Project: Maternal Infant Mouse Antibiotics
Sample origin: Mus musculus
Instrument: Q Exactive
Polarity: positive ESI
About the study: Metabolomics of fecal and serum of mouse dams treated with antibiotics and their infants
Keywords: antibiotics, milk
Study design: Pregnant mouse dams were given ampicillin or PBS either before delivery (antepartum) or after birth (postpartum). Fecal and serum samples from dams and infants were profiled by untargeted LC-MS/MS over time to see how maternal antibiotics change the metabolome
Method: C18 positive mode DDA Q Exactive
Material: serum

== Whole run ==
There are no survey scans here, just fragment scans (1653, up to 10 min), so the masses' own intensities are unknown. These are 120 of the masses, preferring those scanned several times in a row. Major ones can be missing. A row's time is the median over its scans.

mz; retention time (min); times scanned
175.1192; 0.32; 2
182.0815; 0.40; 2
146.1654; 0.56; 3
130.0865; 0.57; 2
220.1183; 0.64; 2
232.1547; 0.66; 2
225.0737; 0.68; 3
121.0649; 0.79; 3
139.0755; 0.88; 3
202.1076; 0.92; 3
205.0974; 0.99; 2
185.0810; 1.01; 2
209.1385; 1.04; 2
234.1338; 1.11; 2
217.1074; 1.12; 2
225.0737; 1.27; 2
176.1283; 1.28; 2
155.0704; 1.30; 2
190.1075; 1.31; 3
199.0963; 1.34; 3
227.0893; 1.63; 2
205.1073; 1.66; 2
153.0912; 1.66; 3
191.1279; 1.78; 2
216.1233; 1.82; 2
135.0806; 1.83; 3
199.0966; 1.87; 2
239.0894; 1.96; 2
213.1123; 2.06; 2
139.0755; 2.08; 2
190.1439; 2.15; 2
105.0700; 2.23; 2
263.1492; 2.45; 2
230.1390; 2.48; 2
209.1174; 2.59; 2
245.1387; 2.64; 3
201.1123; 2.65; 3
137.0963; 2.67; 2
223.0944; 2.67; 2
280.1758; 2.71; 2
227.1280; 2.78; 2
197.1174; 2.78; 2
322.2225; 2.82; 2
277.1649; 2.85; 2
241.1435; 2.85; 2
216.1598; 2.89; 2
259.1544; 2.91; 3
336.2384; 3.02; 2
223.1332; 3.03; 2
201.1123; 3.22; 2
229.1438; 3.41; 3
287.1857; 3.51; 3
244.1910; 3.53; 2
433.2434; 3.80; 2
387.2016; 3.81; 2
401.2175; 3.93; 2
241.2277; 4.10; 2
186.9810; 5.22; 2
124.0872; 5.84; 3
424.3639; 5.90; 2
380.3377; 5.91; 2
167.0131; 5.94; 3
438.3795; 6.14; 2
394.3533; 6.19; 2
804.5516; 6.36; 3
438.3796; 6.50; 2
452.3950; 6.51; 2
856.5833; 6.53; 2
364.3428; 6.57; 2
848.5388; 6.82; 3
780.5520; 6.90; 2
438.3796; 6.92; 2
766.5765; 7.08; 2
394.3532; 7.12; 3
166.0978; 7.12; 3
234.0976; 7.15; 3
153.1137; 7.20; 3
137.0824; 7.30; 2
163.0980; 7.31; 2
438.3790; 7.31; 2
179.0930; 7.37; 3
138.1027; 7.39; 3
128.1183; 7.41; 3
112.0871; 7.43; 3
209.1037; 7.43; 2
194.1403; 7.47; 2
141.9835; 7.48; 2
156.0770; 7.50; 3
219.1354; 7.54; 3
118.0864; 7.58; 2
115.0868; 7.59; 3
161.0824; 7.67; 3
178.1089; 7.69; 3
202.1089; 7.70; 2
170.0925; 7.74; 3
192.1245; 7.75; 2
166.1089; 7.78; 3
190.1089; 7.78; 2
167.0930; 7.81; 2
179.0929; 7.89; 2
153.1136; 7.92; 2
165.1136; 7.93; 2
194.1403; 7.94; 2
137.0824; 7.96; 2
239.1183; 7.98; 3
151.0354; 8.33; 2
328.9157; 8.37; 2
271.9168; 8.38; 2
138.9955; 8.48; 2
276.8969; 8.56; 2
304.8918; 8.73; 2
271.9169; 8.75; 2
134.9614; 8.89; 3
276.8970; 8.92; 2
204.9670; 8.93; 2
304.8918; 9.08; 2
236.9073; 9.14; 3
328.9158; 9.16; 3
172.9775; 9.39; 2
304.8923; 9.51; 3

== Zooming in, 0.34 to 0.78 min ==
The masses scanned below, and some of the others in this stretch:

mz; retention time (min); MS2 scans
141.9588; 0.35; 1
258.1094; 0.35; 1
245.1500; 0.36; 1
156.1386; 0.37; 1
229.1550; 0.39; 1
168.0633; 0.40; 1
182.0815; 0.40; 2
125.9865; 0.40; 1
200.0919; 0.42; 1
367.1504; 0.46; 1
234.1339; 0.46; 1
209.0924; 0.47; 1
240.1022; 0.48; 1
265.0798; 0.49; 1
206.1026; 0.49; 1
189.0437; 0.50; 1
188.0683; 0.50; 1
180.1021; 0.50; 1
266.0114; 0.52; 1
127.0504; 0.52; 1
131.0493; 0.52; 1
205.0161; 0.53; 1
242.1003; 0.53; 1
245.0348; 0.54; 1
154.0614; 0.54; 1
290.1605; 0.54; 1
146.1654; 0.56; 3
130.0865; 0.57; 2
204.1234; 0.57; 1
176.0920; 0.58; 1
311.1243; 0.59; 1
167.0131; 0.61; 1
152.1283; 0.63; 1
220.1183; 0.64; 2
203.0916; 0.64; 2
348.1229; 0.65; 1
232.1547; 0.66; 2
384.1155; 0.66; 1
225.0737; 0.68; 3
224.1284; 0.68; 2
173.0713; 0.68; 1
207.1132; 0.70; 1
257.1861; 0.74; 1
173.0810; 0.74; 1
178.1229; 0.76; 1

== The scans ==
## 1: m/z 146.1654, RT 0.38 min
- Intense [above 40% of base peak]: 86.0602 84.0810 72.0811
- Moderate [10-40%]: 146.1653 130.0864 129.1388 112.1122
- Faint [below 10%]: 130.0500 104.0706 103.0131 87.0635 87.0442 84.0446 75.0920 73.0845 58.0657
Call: [M+H]+ of C7H19N3, probably spermidine, NCCCCNCCCN. Some main peaks are unassigned, so the spectrum may be mixed.

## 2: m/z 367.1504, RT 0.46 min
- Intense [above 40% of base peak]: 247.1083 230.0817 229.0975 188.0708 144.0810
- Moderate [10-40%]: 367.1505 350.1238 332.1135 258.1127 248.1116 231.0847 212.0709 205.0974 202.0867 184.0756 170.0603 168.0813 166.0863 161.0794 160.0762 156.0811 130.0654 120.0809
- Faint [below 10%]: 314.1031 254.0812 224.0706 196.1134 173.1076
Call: Likely 1-beta-D-Glucopyranosyl-L-tryptophan, NC(Cc1cn(C2OC(CO)C(O)C(O)C2O)c2ccccc12)C(=O)O or a close isomer (C17H22N2O7, [M+H]+). Estimated probability 0.73.
Fragment ions: m/z 120.0809 C8H10N+ | m/z 130.0654 C9H8N+ | m/z 144.0810 C10H10N+ | m/z 156.0811 C11H10N+ | m/z 160.0762 C10H10NO+ | m/z 166.0863 C9H12NO2+ | m/z 168.0813 C12H10N+ | m/z 170.0603 C11H8NO+ | m/z 173.1076 C11H13N2+ | m/z 184.0756 C12H10NO+ | m/z 188.0708 C11H10NO2+ | m/z 202.0867 C12H12NO2+ | m/z 205.0974 C11H13N2O2+ | m/z 224.0706 C14H10NO2+ | m/z 229.0975 C13H13N2O2+ | m/z 230.0817 C13H12NO3+ | m/z 247.1083 C13H15N2O3+ | m/z 254.0812 C15H12NO3+ | m/z 258.1127 C15H16NO3+ | m/z 314.1031 C17H16NO5+ | m/z 332.1135 C17H18NO6+ | m/z 350.1238 C17H20NO7+ | m/z 367.1505 C17H23N2O7+ (precursor)

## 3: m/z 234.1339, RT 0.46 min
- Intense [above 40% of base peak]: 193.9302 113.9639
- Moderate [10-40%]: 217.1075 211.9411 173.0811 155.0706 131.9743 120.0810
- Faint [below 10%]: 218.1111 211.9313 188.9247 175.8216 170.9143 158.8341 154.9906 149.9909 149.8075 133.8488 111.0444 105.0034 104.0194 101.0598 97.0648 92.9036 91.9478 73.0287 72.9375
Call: Ion formula C10H20NO5+; adduct and structure open. This scan alone may not settle the call. Some main peaks are unassigned, so the spectrum may be mixed.

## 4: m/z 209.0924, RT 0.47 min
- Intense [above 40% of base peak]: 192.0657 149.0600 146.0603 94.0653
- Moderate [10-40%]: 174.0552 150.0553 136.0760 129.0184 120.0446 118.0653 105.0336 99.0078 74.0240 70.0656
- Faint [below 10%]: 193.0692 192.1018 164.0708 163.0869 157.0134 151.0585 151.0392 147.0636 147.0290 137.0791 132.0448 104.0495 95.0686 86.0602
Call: Formula C10H12N2O3, ion [M+H]+. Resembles Kynurenine (Nc1ccccc1C(=O)CC(N)C(=O)O) but not peak for peak; possibly an isomer. Class: Organooxygen compounds.
Fragment ions: m/z 74.0240 C2H4NO2+ | m/z 94.0653 C6H8N+ | m/z 99.0078 C4H3O3+ | m/z 104.0495 C7H6N+ | m/z 118.0653 C8H8N+ | m/z 120.0446 C7H6NO+ | m/z 132.0448 C8H6NO+ | m/z 136.0760 C8H10NO+ | m/z 146.0603 C9H8NO+ | m/z 150.0553 C8H8NO2+ | m/z 163.0869 C9H11N2O+ | m/z 164.0708 C9H10NO2+ | m/z 174.0552 C10H8NO2+ | m/z 192.0657 C10H10NO3+

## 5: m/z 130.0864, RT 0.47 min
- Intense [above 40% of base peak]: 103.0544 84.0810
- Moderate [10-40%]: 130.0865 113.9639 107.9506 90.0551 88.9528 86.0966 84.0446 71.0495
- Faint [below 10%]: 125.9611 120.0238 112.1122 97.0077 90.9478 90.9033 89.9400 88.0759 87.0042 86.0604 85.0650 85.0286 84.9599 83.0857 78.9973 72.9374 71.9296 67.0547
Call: Ion formula C6H12NO2+; adduct and structure open.

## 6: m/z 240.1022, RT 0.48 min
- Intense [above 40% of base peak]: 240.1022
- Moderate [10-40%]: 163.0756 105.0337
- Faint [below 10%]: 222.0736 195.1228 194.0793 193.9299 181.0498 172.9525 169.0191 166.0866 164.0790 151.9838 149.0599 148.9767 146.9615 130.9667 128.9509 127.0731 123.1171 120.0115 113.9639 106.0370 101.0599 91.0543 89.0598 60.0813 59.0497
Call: Tentative composition C15H14NO2+. This scan alone may not settle the call. Estimated probability 0.73.
Fragment ions: m/z 59.0497 C3H7O+ | m/z 91.0543 C7H7+ | m/z 101.0599 C5H9O2+ | m/z 105.0337 C7H5O+ | m/z 149.0599 C9H9O2+ | m/z 163.0756 C10H11O2+ | m/z 240.1022 C15H14NO2+ (precursor)

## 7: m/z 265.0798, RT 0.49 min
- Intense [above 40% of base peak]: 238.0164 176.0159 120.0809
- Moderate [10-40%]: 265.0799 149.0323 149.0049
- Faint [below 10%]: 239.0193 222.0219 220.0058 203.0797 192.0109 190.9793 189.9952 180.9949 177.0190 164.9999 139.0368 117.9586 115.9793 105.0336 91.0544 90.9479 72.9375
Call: Ion formula C10H14N2NaO5+; adduct and structure open. Some main peaks are unassigned, so the spectrum may be mixed.

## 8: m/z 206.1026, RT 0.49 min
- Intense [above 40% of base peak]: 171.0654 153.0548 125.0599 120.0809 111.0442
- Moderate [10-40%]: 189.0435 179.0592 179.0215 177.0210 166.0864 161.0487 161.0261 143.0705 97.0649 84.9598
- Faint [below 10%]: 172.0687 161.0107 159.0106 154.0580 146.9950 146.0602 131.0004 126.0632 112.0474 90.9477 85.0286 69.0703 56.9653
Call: C8H16NO5+; most likely C8H12O5 as [M+NH4]+. No structure assigned. Estimated probability 0.99.
Fragment ions: m/z 69.0703 C5H9+ | m/z 85.0286 C4H5O2+ | m/z 97.0649 C6H9O+ | m/z 111.0442 C6H7O2+ | m/z 125.0599 C7H9O2+ | m/z 143.0705 C7H11O3+ | m/z 153.0548 C8H9O3+ | m/z 171.0654 C8H11O4+

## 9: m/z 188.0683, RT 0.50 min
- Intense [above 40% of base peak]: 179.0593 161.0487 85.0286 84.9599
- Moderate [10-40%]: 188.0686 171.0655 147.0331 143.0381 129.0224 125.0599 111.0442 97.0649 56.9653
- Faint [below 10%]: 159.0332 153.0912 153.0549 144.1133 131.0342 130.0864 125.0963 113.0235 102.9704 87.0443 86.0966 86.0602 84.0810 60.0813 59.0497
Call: Tentative composition C9H11NNaO2+. This ion alone may not settle the call. Some main peaks are unassigned, so the spectrum may be mixed.

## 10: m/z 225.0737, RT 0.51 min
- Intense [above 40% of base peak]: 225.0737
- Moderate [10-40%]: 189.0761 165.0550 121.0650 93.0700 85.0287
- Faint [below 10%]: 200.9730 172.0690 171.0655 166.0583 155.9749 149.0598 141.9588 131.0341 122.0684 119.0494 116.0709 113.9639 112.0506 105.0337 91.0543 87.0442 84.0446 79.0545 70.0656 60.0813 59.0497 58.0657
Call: Low-mass fragments fit 171.0655 C8H11O4+, 131.0341 C5H7O4+, 116.0709 C5H10NO2+, 112.0506 C4H6N3O+, 93.0700 C7H9+, 87.0442 C4H7O2+, 85.0287 C4H5O2+, 84.0446 C4H6NO+, 79.0545 C6H7+, 70.0656 C4H8N+, 60.0813 C3H10N+, 59.0497 C3H7O+. Often a marker: 85.0287 (the acylcarnitine marker), 84.0446 (glutamate or glutamine fragment), 70.0656 (proline immonium); isomers are possible.

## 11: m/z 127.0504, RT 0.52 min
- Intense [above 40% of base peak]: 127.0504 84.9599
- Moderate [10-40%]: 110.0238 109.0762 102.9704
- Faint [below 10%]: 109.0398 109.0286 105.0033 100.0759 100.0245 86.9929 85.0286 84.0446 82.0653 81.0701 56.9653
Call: [M+H]+ of C5H6N2O2, probably Thymine, Cc1cnc(O)nc1O. Some main peaks are unassigned, so the spectrum may be mixed.

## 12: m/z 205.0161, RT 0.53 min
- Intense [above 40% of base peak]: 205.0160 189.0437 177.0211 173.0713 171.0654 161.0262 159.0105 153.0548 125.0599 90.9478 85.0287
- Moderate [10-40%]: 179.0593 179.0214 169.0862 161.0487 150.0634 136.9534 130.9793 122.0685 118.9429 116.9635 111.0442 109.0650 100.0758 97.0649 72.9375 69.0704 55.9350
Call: Likely iron adduct ion: FeC6H13O4+. Estimated probability 0.96.

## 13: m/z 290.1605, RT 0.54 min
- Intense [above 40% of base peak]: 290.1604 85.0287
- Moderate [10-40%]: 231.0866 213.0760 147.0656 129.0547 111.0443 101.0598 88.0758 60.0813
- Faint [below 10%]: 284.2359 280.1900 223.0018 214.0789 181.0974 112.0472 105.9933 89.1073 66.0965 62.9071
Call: CAR 6:1;O2, C13H23NO6, [M+H]+; acylcarnitine by its class-specific fragments. Only the carbons, unsaturation and extra oxygens of the chain are known.
Fragment ions: m/z 60.0813 C3H10N+ | m/z 85.0287 C4H5O2+ | m/z 88.0758 C4H10NO+ | m/z 101.0598 C5H9O2+ | m/z 111.0443 C6H7O2+ | m/z 129.0547 C6H9O3+ | m/z 147.0656 C6H11O4+ | m/z 213.0760 C10H13O5+ | m/z 231.0866 C10H15O6+ | m/z 290.1604 C13H24NO6+ (precursor)

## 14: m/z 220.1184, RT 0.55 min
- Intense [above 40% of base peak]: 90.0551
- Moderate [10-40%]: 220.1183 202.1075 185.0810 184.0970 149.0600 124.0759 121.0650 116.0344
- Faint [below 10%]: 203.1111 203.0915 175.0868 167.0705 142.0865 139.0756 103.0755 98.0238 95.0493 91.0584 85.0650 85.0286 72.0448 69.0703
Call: Ion formula C9H18NO5+; adduct and structure open. Estimated probability 1.00.
Fragment ions: m/z 69.0703 C5H9+ | m/z 72.0448 C3H6NO+ | m/z 85.0286 C4H5O2+ | m/z 85.0650 C5H9O+ | m/z 90.0551 C3H8NO2+ | m/z 98.0238 C4H4NO2+ | m/z 103.0755 C5H11O2+ | m/z 116.0344 C4H6NO3+ | m/z 121.0650 C8H9O+ | m/z 124.0759 C7H10NO+ | m/z 139.0756 C8H11O2+ | m/z 142.0865 C7H12NO2+ | m/z 149.0600 C9H9O2+ | m/z 167.0705 C9H11O3+ | m/z 184.0970 C9H14NO3+ | m/z 185.0810 C9H13O4+ | m/z 202.1075 C9H16NO4+ | m/z 203.0915 C9H15O5+ | m/z 220.1183 C9H18NO5+ (precursor)

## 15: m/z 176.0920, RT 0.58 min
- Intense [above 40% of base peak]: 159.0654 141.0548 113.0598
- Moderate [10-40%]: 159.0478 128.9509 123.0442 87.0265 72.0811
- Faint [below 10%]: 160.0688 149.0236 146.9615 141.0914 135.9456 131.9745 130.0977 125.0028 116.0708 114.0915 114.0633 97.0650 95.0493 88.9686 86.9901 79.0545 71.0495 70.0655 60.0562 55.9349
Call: C7H14NO4+; most likely C7H10O4 as [M+NH4]+. No structure assigned. Estimated probability 0.99.
Fragment ions: m/z 71.0495 C4H7O+ | m/z 95.0493 C6H7O+ | m/z 97.0650 C6H9O+ | m/z 113.0598 C6H9O2+ | m/z 123.0442 C7H7O2+ | m/z 141.0548 C7H9O3+ | m/z 159.0654 C7H11O4+

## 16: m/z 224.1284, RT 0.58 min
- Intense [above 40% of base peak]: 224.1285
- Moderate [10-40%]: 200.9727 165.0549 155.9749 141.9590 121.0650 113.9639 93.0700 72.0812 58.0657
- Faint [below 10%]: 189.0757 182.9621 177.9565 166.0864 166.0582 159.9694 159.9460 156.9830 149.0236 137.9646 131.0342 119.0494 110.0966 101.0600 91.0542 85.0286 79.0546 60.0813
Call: Ion formula C12H18NO3+; adduct and structure open. Estimated probability 1.00.
Fragment ions: m/z 58.0657 C3H8N+ | m/z 60.0813 C3H10N+ | m/z 72.0812 C4H10N+ | m/z 79.0546 C6H7+ | m/z 85.0286 C4H5O2+ | m/z 91.0542 C7H7+ | m/z 93.0700 C7H9+ | m/z 101.0600 C5H9O2+ | m/z 110.0966 C7H12N+ | m/z 119.0494 C8H7O+ | m/z 121.0650 C8H9O+ | m/z 165.0549 C9H9O3+ | m/z 166.0864 C9H12NO2+ | m/z 224.1285 C12H18NO3+ (precursor)

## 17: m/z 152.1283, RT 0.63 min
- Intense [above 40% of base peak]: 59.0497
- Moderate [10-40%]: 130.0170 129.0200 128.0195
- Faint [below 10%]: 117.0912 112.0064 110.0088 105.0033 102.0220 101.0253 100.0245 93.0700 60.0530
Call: C6H18NO3+; most likely C6H14O3 as [M+NH4]+. No structure assigned. Estimated probability 0.94. Class: Organooxygen compounds.
Fragment ions: m/z 59.0497 C3H7O+ | m/z 117.0912 C6H13O2+
Ranked candidates for C6H14O3 [M+NH4]+: 11% poly(propylene glycol) macromolecule, CC(O)COC(C)CO | 7% 1,1'-oxydi-2-propanol, CC(O)COCC(C)O | 82% other

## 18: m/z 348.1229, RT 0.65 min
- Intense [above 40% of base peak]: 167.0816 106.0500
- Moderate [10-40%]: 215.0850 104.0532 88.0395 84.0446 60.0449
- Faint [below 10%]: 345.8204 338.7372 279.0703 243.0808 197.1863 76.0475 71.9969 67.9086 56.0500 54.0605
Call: Ranked ion formulas (unconfirmed): C13H22N3O6S+ 0.76. If right, neutral C13H21N3O6S, [M+H]+. If C13H22N3O6S+: assigned product ions: 243.0808 C10H15N2O3S+, 215.0850 C9H15N2O2S+, 167.0816 C8H11N2O2+, 106.0500 C3H8NO3+, 104.0532 C4H10NS+, 88.0395 C3H6NO2+, 84.0446 C4H6NO+, 60.0449 C2H6NO+, 56.0500 C3H6N+.

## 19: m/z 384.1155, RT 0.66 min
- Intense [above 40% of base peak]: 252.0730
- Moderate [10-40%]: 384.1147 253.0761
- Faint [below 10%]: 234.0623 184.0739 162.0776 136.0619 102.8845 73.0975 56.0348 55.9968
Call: Formula C14H17N5O8, ion [M+H]+. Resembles S-N6-succinyladenosine (O=C(O)CC(Nc1ncnc2c1ncn2C1OC(CO)C(O)C1O)C(=O)O) but not peak for peak; possibly an isomer. Belongs to Nucleosides, nucleotides, and analogues / Purine nucleosides.
Fragment ions: m/z 136.0619 C5H6N5+ | m/z 162.0776 C7H8N5+ | m/z 252.0730 C9H10N5O4+ | m/z 384.1147 C14H18N5O8+ (precursor)

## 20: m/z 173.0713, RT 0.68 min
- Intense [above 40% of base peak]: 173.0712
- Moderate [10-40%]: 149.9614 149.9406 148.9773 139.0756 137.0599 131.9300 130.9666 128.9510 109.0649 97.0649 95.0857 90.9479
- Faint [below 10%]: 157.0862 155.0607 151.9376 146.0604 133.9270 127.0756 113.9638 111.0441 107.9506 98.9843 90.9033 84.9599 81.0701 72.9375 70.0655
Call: Losses from the precursor: H2O to 155.0607, HCN to 146.0604. Low-mass fragments fit 109.0649 C7H9O+, 97.0649 C6H9O+, 95.0857 C7H11+, 81.0701 C6H9+.

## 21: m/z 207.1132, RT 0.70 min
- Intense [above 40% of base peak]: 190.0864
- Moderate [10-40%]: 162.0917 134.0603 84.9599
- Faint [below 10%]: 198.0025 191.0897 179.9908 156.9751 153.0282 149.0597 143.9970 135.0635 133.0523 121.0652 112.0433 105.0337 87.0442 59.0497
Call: Ion formula C11H15N2O2+; adduct and structure open. Estimated probability 1.00.
Fragment ions: m/z 59.0497 C3H7O+ | m/z 87.0442 C4H7O2+ | m/z 105.0337 C7H5O+ | m/z 121.0652 C8H9O+ | m/z 134.0603 C8H8NO+ | m/z 149.0597 C9H9O2+ | m/z 162.0917 C10H12NO+ | m/z 190.0864 C11H12NO2+

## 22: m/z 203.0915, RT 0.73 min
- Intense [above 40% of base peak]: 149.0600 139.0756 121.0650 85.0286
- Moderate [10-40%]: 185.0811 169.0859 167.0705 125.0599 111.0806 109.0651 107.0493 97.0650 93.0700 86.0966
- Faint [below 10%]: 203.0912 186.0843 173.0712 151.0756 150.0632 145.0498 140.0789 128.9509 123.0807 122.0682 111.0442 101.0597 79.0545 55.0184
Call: Losses from the precursor: H2O to 185.0811, 2 H2O to 167.0705, 3 H2O to 149.0600, CH2O2 + H2O to 139.0756. Low-mass fragments fit 139.0756 C8H11O2+, 125.0599 C7H9O2+, 123.0807 C8H11O+, 111.0806 C7H11O+, 109.0651 C7H9O+, 101.0597 C5H9O2+, 97.0650 C6H9O+, 93.0700 C7H9+, 85.0286 C4H5O2+, 79.0545 C6H7+, 55.0184 C3H3O+.

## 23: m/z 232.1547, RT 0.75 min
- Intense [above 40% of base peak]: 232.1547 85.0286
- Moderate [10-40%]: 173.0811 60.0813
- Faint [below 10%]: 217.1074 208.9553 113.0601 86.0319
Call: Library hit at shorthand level: CAR 4:0 | C11H21NO4 | [M+H]+. Compound class: acylcarnitine.
Fragment ions: m/z 60.0813 C3H10N+ | m/z 85.0286 C4H5O2+ | m/z 173.0811 C8H13O4+ | m/z 232.1547 C11H22NO4+ (precursor)

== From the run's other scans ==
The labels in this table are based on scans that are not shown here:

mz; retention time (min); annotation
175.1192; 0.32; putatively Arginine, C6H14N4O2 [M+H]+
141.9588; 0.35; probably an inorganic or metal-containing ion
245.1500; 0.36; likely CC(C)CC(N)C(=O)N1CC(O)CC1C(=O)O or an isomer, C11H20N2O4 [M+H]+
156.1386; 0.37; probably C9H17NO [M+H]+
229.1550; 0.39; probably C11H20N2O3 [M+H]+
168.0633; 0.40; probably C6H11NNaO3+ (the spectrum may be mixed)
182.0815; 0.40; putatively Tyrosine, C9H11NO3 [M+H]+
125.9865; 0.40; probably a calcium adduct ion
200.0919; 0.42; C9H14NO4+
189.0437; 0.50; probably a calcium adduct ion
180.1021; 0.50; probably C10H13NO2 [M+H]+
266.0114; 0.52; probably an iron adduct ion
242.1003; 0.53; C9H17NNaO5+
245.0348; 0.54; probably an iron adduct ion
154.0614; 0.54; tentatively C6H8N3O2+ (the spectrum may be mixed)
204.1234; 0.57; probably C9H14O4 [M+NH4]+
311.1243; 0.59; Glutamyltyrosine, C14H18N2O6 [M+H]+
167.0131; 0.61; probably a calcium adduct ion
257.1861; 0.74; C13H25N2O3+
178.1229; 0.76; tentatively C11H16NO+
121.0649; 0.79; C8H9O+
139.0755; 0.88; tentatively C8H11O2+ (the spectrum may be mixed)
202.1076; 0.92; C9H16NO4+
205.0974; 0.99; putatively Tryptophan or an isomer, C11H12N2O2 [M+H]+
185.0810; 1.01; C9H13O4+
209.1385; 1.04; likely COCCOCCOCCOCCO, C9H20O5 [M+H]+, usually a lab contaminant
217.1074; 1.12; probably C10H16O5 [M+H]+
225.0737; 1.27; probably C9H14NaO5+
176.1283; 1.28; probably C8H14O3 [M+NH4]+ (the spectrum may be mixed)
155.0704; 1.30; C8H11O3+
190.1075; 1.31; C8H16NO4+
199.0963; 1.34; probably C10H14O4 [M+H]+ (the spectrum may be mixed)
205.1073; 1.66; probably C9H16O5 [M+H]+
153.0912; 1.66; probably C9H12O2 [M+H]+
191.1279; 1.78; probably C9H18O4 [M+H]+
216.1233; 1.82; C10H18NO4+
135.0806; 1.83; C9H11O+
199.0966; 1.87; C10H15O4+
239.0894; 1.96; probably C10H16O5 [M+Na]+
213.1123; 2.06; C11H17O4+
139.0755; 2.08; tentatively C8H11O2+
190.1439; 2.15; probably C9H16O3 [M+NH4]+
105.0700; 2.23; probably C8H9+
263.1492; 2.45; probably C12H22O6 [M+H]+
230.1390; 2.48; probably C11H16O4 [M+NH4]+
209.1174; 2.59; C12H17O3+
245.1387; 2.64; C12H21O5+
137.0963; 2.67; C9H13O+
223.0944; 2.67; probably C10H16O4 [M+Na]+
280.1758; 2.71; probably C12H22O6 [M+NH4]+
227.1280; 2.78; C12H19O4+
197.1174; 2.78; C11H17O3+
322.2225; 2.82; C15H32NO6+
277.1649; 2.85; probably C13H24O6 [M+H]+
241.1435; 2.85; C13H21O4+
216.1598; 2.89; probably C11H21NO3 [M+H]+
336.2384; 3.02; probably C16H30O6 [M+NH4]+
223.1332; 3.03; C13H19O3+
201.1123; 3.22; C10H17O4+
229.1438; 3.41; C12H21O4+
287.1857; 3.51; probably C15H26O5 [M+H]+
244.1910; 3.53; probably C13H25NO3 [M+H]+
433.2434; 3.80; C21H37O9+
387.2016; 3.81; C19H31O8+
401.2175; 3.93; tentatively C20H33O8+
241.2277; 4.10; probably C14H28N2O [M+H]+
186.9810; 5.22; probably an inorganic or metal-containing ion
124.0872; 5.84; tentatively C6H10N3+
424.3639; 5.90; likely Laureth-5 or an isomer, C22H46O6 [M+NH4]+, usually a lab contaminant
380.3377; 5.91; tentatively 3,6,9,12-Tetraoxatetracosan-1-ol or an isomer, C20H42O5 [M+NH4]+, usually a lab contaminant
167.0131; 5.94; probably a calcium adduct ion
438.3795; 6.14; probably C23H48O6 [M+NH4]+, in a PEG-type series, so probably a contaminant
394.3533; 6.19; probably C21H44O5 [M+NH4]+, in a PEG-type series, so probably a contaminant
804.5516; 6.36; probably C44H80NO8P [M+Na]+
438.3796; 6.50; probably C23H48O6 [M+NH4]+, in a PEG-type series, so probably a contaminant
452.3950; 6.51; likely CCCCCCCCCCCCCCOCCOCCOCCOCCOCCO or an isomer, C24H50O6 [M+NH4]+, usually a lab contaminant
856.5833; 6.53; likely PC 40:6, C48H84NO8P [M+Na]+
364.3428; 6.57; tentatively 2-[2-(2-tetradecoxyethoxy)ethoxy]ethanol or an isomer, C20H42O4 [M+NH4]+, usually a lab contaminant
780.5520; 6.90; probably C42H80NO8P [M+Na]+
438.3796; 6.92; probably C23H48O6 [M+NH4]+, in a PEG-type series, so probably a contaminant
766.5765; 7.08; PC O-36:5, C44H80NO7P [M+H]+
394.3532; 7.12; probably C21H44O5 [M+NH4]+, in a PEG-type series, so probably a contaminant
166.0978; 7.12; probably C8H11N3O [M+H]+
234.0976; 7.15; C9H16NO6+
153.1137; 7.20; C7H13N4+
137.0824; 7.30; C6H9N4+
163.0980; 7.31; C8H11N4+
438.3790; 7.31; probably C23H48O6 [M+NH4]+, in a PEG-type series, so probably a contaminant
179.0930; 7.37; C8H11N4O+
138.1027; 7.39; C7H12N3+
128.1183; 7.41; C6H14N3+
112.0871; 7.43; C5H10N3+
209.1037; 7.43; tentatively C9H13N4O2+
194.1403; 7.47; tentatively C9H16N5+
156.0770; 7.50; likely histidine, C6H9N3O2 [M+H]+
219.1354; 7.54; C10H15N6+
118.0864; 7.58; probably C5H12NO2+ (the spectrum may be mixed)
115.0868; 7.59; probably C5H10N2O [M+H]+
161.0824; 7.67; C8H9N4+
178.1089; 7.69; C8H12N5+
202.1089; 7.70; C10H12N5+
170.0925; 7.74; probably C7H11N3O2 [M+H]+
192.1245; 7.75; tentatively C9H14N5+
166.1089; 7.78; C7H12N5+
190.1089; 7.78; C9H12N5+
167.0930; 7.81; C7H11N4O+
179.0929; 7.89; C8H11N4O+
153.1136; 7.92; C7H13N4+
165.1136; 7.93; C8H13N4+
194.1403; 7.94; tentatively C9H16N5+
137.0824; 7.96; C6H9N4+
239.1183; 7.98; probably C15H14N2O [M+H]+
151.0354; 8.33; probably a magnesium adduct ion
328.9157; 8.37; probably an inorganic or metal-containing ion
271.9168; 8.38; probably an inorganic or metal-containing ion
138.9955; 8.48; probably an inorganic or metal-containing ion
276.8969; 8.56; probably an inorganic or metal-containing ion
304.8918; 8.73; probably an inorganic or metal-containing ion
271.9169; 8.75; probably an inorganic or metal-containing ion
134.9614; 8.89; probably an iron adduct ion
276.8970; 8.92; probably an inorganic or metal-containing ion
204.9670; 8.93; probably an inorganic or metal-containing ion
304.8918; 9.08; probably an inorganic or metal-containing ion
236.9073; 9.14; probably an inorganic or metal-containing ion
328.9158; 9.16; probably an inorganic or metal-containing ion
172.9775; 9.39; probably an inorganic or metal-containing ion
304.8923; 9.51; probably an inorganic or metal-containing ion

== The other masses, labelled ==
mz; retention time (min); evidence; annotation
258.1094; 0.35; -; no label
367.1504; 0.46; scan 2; likely 1-beta-D-Glucopyranosyl-L-tryptophan or an isomer, C17H22N2O7 [M+H]+
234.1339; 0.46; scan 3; probably C10H20NO5+ (the spectrum may be mixed)
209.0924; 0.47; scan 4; tentatively Kynurenine or an isomer, C10H12N2O3 [M+H]+
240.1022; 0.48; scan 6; tentatively C15H14NO2+
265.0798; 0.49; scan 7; probably C10H14N2NaO5+ (the spectrum may be mixed)
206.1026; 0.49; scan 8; probably C8H12O5 [M+NH4]+
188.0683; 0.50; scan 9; tentatively C9H11NNaO2+ (the spectrum may be mixed)
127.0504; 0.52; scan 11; likely Thymine, C5H6N2O2 [M+H]+ (the spectrum may be mixed)
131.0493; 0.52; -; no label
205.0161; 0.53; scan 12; probably an iron adduct ion
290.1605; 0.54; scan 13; CAR 6:1;O2, C13H23NO6 [M+H]+
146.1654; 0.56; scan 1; likely spermidine, C7H19N3 [M+H]+ (the spectrum may be mixed)
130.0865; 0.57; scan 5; probably C6H12NO2+
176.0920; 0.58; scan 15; probably C7H10O4 [M+NH4]+
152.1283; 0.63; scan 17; probably C6H14O3 [M+NH4]+
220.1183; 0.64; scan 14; C9H18NO5+
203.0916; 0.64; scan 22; no label
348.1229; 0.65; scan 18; no label
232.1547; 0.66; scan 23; putatively CAR 4:0, C11H21NO4 [M+H]+
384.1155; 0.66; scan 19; tentatively S-N6-succinyladenosine or an isomer, C14H17N5O8 [M+H]+
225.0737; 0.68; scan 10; no label
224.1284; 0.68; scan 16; C12H18NO3+
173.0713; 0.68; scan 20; no label
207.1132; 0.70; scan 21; C11H15N2O2+
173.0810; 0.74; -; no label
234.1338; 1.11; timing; probably [M+NH4]+ of the molecule that gives 217.1074 (C10H16O5)
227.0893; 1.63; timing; probably [M+Na]+ of the molecule that gives 205.1073 (C9H16O5)
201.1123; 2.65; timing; probably [M+H]+ of the molecule that gives 223.0944 (C10H16O4)
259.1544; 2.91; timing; probably [M+H-H2O]+ of the molecule that gives 277.1649 (C13H24O6)
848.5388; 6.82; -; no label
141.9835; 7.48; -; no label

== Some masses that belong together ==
- At 1.12 min, 2 masses probably come from one molecule, C10H16O5: 217.1074 [M+H]+ and 234.1338 [M+NH4]+.
- At 1.66 min, 2 masses probably come from one molecule, C9H16O5: 205.1073 [M+H]+ and 227.0893 [M+Na]+.
- At 2.67 min, 2 masses probably come from one molecule, C10H16O4: 223.0944 [M+Na]+ and 201.1123 [M+H]+.
- At 2.85 min, 2 masses probably come from one molecule, C13H24O6: 277.1649 [M+H]+ and 259.1544 [M+H-H2O]+.